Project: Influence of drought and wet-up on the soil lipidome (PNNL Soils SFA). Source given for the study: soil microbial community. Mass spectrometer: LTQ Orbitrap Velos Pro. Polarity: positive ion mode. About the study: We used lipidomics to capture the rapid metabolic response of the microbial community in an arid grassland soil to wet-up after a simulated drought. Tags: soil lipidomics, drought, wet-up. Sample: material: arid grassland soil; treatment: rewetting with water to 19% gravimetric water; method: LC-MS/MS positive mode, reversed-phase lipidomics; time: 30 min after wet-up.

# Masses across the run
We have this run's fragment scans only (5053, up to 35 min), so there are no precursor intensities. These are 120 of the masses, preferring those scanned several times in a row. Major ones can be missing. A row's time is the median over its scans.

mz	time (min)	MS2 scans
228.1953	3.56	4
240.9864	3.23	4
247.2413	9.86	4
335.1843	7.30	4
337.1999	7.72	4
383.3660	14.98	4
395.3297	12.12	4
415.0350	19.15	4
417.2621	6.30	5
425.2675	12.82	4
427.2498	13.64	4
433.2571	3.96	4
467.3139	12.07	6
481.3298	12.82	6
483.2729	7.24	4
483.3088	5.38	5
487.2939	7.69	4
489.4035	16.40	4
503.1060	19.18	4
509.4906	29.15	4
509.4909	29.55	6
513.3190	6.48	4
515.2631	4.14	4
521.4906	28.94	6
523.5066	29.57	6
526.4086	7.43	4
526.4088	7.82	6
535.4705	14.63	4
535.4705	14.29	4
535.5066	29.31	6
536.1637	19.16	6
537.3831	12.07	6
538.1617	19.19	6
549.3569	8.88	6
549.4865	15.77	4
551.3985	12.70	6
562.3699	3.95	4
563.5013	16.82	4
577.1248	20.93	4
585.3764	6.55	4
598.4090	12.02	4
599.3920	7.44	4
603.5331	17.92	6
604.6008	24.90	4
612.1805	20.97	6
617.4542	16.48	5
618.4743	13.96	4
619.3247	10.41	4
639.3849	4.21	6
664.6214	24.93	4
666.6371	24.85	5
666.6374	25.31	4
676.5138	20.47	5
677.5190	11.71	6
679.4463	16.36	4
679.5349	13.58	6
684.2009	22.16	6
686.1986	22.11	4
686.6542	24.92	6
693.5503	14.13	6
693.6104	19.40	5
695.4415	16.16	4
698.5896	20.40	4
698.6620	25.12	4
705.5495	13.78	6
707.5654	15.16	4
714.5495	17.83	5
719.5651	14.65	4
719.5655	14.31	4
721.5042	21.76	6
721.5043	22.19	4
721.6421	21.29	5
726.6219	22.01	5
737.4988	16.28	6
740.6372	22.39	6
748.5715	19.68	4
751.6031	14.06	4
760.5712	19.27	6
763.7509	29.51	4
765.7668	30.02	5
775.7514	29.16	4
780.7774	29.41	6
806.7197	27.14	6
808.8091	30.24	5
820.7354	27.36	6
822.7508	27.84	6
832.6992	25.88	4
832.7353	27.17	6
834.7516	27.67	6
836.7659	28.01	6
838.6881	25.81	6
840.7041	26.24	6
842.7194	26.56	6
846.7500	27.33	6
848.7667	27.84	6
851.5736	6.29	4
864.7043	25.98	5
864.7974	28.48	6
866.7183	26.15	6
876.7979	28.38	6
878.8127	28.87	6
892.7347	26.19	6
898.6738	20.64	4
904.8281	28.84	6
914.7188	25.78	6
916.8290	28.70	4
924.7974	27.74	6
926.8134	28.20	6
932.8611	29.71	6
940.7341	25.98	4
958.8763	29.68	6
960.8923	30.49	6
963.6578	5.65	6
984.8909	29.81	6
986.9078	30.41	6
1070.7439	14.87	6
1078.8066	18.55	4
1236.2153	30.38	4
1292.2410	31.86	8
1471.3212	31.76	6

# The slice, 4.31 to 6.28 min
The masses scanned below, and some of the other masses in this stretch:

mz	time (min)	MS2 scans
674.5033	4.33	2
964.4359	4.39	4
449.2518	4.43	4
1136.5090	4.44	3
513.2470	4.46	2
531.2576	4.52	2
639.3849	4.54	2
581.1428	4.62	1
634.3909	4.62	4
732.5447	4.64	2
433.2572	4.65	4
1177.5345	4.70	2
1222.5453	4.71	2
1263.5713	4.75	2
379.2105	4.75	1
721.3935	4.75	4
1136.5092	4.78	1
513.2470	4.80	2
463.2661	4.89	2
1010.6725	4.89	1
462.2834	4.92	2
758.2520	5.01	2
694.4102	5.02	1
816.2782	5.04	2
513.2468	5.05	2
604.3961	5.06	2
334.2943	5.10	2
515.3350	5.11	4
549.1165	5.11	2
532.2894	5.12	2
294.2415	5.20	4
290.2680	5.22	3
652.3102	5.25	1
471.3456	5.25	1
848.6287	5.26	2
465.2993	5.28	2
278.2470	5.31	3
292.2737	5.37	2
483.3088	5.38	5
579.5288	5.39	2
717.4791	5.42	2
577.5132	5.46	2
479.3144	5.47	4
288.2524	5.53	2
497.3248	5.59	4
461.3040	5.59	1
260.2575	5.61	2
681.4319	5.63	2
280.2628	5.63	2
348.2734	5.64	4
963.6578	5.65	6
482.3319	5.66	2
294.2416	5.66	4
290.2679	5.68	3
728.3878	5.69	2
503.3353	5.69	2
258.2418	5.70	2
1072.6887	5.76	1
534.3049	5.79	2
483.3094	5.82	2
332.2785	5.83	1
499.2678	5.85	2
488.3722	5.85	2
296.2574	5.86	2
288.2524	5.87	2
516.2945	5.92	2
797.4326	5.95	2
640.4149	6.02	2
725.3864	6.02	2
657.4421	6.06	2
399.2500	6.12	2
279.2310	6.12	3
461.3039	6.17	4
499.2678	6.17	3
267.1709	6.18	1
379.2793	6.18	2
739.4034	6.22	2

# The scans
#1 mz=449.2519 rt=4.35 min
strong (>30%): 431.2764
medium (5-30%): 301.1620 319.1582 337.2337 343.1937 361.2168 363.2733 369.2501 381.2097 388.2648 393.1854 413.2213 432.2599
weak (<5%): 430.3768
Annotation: The ion is C25H37O7+. A better scan would help confirm this. Some main peaks are unassigned, so the spectrum may be mixed.

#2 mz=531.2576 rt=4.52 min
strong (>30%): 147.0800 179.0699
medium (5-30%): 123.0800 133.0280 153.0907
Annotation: Low-mass fragments fit 153.0907 C9H13O2+, 123.0800 C8H11O+.

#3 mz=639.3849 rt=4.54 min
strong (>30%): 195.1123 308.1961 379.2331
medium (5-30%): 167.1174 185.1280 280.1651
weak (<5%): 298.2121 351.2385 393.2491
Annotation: Tentative composition C34H51N6O6+. Likely class: Carboxylic acids and derivatives.
Annotated peaks:
167.1174: C9H15N2O+
185.1280: C9H17N2O2+
195.1123: C10H15N2O2+
280.1651: C14H22N3O3+
298.2121: C15H28N3O3+
308.1961: C16H26N3O3+
351.2385: C18H31N4O3+
379.2331: C19H31N4O4+
393.2491: C20H33N4O4+

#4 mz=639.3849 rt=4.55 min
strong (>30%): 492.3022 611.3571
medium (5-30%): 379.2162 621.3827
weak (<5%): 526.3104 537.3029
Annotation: Tentative composition C34H51N6O6+. A better scan would help confirm this.

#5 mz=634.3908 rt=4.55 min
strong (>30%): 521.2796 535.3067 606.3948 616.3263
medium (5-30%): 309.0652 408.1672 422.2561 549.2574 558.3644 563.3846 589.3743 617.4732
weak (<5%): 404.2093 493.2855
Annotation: Tentative composition C31H52N7O7+. A better scan would help confirm this.

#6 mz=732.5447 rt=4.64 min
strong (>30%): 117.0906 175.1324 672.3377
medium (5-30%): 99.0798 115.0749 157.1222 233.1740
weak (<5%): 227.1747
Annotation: Likely PPG (12), CC(O)COC(C)COC(C)COC(C)COC(C)COC(C)COC(C)COC(C)COC(C)COC(C)COC(C)COC(C)CO (C36H74O13, [M+NH4]+).
Structure candidates for C36H74O13 [M+NH4]+, most likely first:
86% PPG (12), CC(O)COC(C)COC(C)COC(C)COC(C)COC(C)COC(C)COC(C)COC(C)COC(C)COC(C)COC(C)CO
14% other
Annotated peaks:
99.0798: C6H11O+
115.0749: C6H11O2+
117.0906: C6H13O2+
157.1222: C9H17O2+
175.1324: C9H19O3+
233.1740: C12H25O4+

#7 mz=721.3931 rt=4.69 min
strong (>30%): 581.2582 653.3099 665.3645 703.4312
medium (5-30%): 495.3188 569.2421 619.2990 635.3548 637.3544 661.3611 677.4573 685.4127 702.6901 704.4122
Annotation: Tentative composition C43H53N4O6+. Some main peaks are unassigned, so the spectrum may be mixed.

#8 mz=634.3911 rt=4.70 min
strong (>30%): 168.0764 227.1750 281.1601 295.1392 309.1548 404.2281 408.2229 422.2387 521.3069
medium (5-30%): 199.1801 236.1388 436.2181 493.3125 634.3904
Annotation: C31H52N7O7+; most likely C31H51N7O7 as [M+H]+. No structure assigned.
Annotated peaks:
168.0764: C7H10N3O2+
199.1801: C11H23N2O+
227.1750: C12H23N2O2+
236.1388: C12H18N3O2+
281.1601: C13H21N4O3+
295.1392: C13H19N4O4+
309.1548: C14H21N4O4+
404.2281: C20H30N5O4+
408.2229: C19H30N5O5+
422.2387: C20H32N5O5+
436.2181: C20H30N5O6+ (C11H22N2O lost)
521.3069: C25H41N6O6+ (C6H11NO lost)
634.3904: C31H52N7O7+ precursor

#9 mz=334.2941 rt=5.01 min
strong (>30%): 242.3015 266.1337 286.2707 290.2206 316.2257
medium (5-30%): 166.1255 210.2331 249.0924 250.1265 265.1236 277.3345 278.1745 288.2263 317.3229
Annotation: Tentative composition C18H40NO4+. A better scan would help confirm this. Some main peaks are unassigned, so the spectrum may be mixed.

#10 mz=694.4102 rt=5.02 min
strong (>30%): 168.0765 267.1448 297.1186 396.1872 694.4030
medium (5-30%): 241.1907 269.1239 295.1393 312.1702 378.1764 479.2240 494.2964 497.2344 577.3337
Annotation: Tentative composition C33H56N7O9+.
Annotated peaks:
168.0765: C7H10N3O2+
241.1907: C13H25N2O2+
267.1448: C12H19N4O3+
269.1239: C11H17N4O4+
295.1393: C13H19N4O4+
297.1186: C12H17N4O5+
312.1702: C18H22N3O2+
378.1764: C17H24N5O5+
396.1872: C17H26N5O6+
479.2240: C21H31N6O7+
494.2964: C24H40N5O6+
497.2344: C21H33N6O8+ (C12H23NO lost)
694.4030: C33H56N7O9+ precursor

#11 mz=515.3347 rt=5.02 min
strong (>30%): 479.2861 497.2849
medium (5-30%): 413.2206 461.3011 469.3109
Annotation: The ion is C31H47O6+. A better scan would help confirm this. Some main peaks are unassigned, so the spectrum may be mixed.

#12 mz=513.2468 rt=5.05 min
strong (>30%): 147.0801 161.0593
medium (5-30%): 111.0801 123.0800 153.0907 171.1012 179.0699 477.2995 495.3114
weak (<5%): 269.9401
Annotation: Ranked ion formulas (unconfirmed): C29H37O8+, score 0.66. If C29H37O8+: fragment formulas: 179.0699 C10H11O3+, 171.1012 C9H15O3+, 161.0593 C10H9O2+, 153.0907 C9H13O2+, 147.0801 C10H11O+, 123.0800 C8H11O+, 111.0801 C7H11O+.

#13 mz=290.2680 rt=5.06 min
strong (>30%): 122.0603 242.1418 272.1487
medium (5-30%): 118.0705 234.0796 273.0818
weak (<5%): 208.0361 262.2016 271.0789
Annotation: Tentative composition C16H36NO3+. A better scan would help confirm this. Some main peaks are unassigned, so the spectrum may be mixed.

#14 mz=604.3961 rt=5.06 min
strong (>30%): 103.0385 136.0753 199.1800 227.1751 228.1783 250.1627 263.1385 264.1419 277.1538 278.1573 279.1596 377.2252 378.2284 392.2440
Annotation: Low-mass fragments fit 136.0753 C8H10NO+, 103.0385 C4H7O3+.

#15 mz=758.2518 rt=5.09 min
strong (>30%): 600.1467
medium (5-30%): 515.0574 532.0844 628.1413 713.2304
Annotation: Mass differences fit CH3NO to 713.2304. Ranked ion formulas (unconfirmed): C39H40N3O13+, score 0.12.

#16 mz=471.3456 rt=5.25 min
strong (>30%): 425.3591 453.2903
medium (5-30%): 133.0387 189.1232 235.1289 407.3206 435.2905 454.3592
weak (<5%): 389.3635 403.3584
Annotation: Tentative composition C30H47O4+. A better scan would help confirm this. Some main peaks are unassigned, so the spectrum may be mixed.

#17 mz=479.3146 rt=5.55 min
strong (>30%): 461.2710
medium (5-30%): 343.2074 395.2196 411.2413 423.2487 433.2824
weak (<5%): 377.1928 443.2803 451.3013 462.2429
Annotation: Tentative composition C31H43O4+. Another ion of the same compound would help confirm this. Some main peaks are unassigned, so the spectrum may be mixed.

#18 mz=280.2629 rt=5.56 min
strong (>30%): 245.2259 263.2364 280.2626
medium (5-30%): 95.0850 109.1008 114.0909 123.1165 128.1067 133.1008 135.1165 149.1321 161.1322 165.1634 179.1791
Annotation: A weak lead: FA 18:2 amide, C18H33NO, [M+H]+.
Annotated peaks:
95.0850: C7H11+ (C11H23NO lost)
109.1008: C8H13+ (C10H21NO lost)
114.0909: C6H12NO+ (C12H22 lost)
123.1165: C9H15+ (C9H19NO lost)
128.1067: C7H14NO+ (C11H20 lost)
133.1008: C10H13+
135.1165: C10H15+ (C8H19NO lost)
149.1321: C11H17+ (C7H17NO lost)
165.1634: C12H21+ (C6H13NO lost)
179.1791: C13H23+ (C5H11NO lost)
245.2259: C18H29+ (H2O + NH3 lost)
263.2364: C18H31O+ (NH3 lost)
280.2626: C18H34NO+ precursor

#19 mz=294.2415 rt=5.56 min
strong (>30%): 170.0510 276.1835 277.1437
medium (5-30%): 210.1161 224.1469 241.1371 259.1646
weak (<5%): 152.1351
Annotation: Tentative composition C18H32NO2+. A better scan would help confirm this. Some main peaks are unassigned, so the spectrum may be mixed.

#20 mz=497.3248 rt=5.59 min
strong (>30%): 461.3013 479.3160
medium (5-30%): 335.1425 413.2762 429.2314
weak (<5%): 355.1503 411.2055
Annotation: Tentative composition C31H45O5+.

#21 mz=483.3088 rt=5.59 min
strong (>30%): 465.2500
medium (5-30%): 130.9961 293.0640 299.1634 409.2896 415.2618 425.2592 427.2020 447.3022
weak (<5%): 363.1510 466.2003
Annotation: The ion is C30H43O5+. A better scan would help confirm this. Some main peaks are unassigned, so the spectrum may be mixed.

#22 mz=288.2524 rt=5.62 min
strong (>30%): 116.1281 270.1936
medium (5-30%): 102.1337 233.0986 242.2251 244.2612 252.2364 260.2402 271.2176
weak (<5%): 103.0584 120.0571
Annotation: Tentative composition C16H34NO3+. A better scan would help confirm this. Some main peaks are unassigned, so the spectrum may be mixed.

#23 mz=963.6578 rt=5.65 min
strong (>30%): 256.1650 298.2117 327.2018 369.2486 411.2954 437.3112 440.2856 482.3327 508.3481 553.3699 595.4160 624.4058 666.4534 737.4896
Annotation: Tentative composition C48H87N10O10+. Another ion of the same compound would help confirm this.
Annotated peaks:
256.1650: C12H22N3O3+
298.2117: C15H28N3O3+
624.4058: C30H54N7O7+

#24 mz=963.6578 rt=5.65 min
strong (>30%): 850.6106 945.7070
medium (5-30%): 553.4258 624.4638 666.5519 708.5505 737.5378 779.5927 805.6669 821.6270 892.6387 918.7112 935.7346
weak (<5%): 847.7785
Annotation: Tentative composition C48H87N10O10+. Another ion of the same compound would help confirm this.
Annotated peaks:
779.5927: C37H79N8O9+ (C11H8N2O lost)

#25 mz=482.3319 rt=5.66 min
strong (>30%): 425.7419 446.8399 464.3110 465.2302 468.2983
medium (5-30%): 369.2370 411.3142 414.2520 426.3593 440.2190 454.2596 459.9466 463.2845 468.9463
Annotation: The ion is C24H44N5O5+. A better scan would help confirm this. Some main peaks are unassigned, so the spectrum may be mixed.

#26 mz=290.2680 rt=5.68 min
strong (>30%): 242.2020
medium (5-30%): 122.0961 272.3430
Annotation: Tentative composition C16H36NO3+. A better scan would help confirm this. Some main peaks are unassigned, so the spectrum may be mixed.

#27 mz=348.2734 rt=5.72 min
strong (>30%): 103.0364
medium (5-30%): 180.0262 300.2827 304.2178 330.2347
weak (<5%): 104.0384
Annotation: Tentative composition C18H38NO5+. A better scan would help confirm this. Some main peaks are unassigned, so the spectrum may be mixed.

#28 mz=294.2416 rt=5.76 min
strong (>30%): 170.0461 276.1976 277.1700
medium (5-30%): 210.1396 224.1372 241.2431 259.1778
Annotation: The ion is C18H32NO2+. A better scan would help confirm this. Some main peaks are unassigned, so the spectrum may be mixed.

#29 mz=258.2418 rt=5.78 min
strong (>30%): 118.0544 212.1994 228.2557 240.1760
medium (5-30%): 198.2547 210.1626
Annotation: C15H32NO2+; most likely C15H31NO2 as [M+H]+. No structure assigned. Some main peaks are unassigned, so the spectrum may be mixed.

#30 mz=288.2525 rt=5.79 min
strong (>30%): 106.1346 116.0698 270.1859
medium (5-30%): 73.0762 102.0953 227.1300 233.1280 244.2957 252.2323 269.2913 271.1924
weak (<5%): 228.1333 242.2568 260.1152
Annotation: Tentative composition C16H34NO3+. Some main peaks are unassigned, so the spectrum may be mixed.

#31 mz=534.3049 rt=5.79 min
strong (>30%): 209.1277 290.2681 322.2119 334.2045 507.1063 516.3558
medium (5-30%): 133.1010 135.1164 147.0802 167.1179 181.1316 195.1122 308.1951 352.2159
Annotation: Tentative composition C29H44NO8+. This spectrum alone may not be enough to confirm it.

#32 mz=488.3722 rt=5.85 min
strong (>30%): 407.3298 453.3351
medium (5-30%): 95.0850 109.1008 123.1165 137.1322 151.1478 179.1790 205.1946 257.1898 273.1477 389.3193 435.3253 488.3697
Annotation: The ion is C30H50NO4+.
Annotated peaks:
95.0850: C7H11+
109.1008: C8H13+
123.1165: C9H15+
137.1322: C10H17+
151.1478: C11H19+
179.1790: C13H23+
205.1946: C15H25+
257.1898: C18H25O+
273.1477: C17H21O3+
389.3193: C29H41+
407.3298: C29H43O+
435.3253: C30H43O2+ (2 H2O + NH3 lost)
453.3351: C30H45O3+ (H2O + NH3 lost)
488.3697: C30H50NO4+ precursor

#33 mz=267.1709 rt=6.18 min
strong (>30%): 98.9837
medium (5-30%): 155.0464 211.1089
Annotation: Tributyl phosphate, CCCCOP(=O)(OCCCC)OCCCC; C12H27O4P, [M+H]+. No standard was run. Likely class: Organic phosphoric acids and derivatives.
Structure candidates for C12H27O4P [M+H]+, most likely first:
92% Tributyl phosphate, CCCCOP(=O)(OCCCC)OCCCC
8% other
Annotated peaks:
98.9837: H4O4P+ (C12H24 lost)
155.0464: C4H12O4P+ (C8H16 lost)
211.1089: C8H20O4P+ (C4H8 lost)

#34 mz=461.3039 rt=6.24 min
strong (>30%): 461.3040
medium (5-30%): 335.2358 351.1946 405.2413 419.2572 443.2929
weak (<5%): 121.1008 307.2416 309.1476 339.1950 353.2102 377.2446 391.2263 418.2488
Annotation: The ion is best explained as C31H41O3+.
Annotated peaks:
121.1008: C9H13+
307.2416: C23H31+ (C8H10O3 lost)
309.1476: C20H21O3+ (C11H20 lost)
335.2358: C24H31O+ (C7H10O2 lost)
339.1950: C22H27O3+ (C9H14 lost)
351.1946: C23H27O3+ (C8H14 lost)
353.2102: C23H29O3+ (C8H12 lost)
391.2263: C26H31O3+ (C5H10 lost)
405.2413: C27H33O3+ (C4H8 lost)
418.2488: C28H34O3+•
419.2572: C28H35O3+ (C3H6 lost)
443.2929: C31H39O2+ (H2O lost)
461.3040: C31H41O3+ precursor

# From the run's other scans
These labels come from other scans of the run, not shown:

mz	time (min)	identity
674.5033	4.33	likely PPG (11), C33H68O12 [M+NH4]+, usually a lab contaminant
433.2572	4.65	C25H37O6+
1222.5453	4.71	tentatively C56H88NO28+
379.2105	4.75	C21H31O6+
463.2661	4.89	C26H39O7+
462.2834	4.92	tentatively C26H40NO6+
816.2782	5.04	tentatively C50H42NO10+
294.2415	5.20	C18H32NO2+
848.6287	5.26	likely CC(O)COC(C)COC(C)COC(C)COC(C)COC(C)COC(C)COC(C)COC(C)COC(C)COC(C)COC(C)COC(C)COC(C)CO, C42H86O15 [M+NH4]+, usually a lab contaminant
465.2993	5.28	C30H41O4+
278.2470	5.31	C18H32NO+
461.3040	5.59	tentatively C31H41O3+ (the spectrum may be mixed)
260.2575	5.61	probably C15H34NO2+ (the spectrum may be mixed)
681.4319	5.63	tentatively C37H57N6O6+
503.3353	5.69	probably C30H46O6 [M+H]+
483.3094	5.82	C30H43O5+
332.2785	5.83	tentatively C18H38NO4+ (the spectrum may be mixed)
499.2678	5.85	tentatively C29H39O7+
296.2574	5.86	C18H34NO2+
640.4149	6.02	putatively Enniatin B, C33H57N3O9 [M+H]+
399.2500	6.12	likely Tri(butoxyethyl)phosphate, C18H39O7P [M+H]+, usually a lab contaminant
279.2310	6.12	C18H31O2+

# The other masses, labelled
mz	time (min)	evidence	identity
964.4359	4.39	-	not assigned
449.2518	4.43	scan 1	probably C25H37O7+ (the spectrum may be mixed)
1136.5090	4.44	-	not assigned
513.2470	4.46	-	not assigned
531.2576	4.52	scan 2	not assigned
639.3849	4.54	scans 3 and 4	tentatively C34H51N6O6+
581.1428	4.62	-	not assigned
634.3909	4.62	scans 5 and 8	probably C31H51N7O7 [M+H]+
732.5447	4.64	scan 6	likely PPG (12), C36H74O13 [M+NH4]+, usually a lab contaminant
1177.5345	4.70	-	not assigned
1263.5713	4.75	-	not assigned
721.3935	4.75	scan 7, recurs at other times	tentatively C43H53N4O6+ (the spectrum may be mixed) (perhaps background, or a peak's tail)
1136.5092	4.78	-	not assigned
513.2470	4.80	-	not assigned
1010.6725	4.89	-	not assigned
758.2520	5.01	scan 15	not assigned
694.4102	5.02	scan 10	tentatively C33H56N7O9+
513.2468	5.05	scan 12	not assigned
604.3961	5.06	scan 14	not assigned
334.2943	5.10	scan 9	tentatively C18H40NO4+ (the spectrum may be mixed)
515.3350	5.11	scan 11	probably C31H47O6+ (the spectrum may be mixed)
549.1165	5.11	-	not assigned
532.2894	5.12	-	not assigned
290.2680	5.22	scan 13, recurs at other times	tentatively C16H36NO3+ (the spectrum may be mixed) (perhaps background, or a peak's tail)
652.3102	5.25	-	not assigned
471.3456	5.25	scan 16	tentatively C30H47O4+ (the spectrum may be mixed)
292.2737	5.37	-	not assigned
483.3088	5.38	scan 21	probably C30H43O5+ (the spectrum may be mixed)
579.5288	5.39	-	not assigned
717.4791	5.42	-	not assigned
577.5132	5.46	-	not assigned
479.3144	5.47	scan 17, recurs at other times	tentatively C31H43O4+ (the spectrum may be mixed) (perhaps background, or a peak's tail)
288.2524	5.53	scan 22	tentatively C16H34NO3+ (the spectrum may be mixed)
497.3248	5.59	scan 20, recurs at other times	tentatively C31H45O5+ (perhaps background, or a peak's tail)
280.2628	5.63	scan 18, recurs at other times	tentatively FA 18:2 amide, C18H33NO [M+H]+ (perhaps background, or a peak's tail)
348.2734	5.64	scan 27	tentatively C18H38NO5+ (the spectrum may be mixed)
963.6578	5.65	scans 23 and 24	tentatively C48H87N10O10+
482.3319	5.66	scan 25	probably C24H44N5O5+ (the spectrum may be mixed)
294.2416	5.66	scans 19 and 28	tentatively C18H32NO2+ (the spectrum may be mixed)
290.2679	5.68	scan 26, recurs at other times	tentatively C16H36NO3+ (the spectrum may be mixed) (perhaps background, or a peak's tail)
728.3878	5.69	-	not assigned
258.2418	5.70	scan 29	probably C15H31NO2 [M+H]+ (the spectrum may be mixed)
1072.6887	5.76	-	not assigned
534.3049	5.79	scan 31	tentatively C29H44NO8+
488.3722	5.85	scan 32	C30H50NO4+
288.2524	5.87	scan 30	tentatively C16H34NO3+ (the spectrum may be mixed)
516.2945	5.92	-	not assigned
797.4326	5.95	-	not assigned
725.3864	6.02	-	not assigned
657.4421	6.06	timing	probably [M+NH4]+ of the molecule that gives 640.4149 (putatively Enniatin B)
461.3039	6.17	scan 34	C31H41O3+
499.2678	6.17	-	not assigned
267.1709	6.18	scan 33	Tributyl phosphate, C12H27O4P [M+H]+, usually a lab contaminant
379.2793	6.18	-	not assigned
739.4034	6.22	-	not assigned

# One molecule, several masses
- At 6.02 min, 2 masses probably come from one molecule, putatively Enniatin B (C33H57N3O9): 640.4149 [M+H]+ and 657.4421 [M+NH4]+.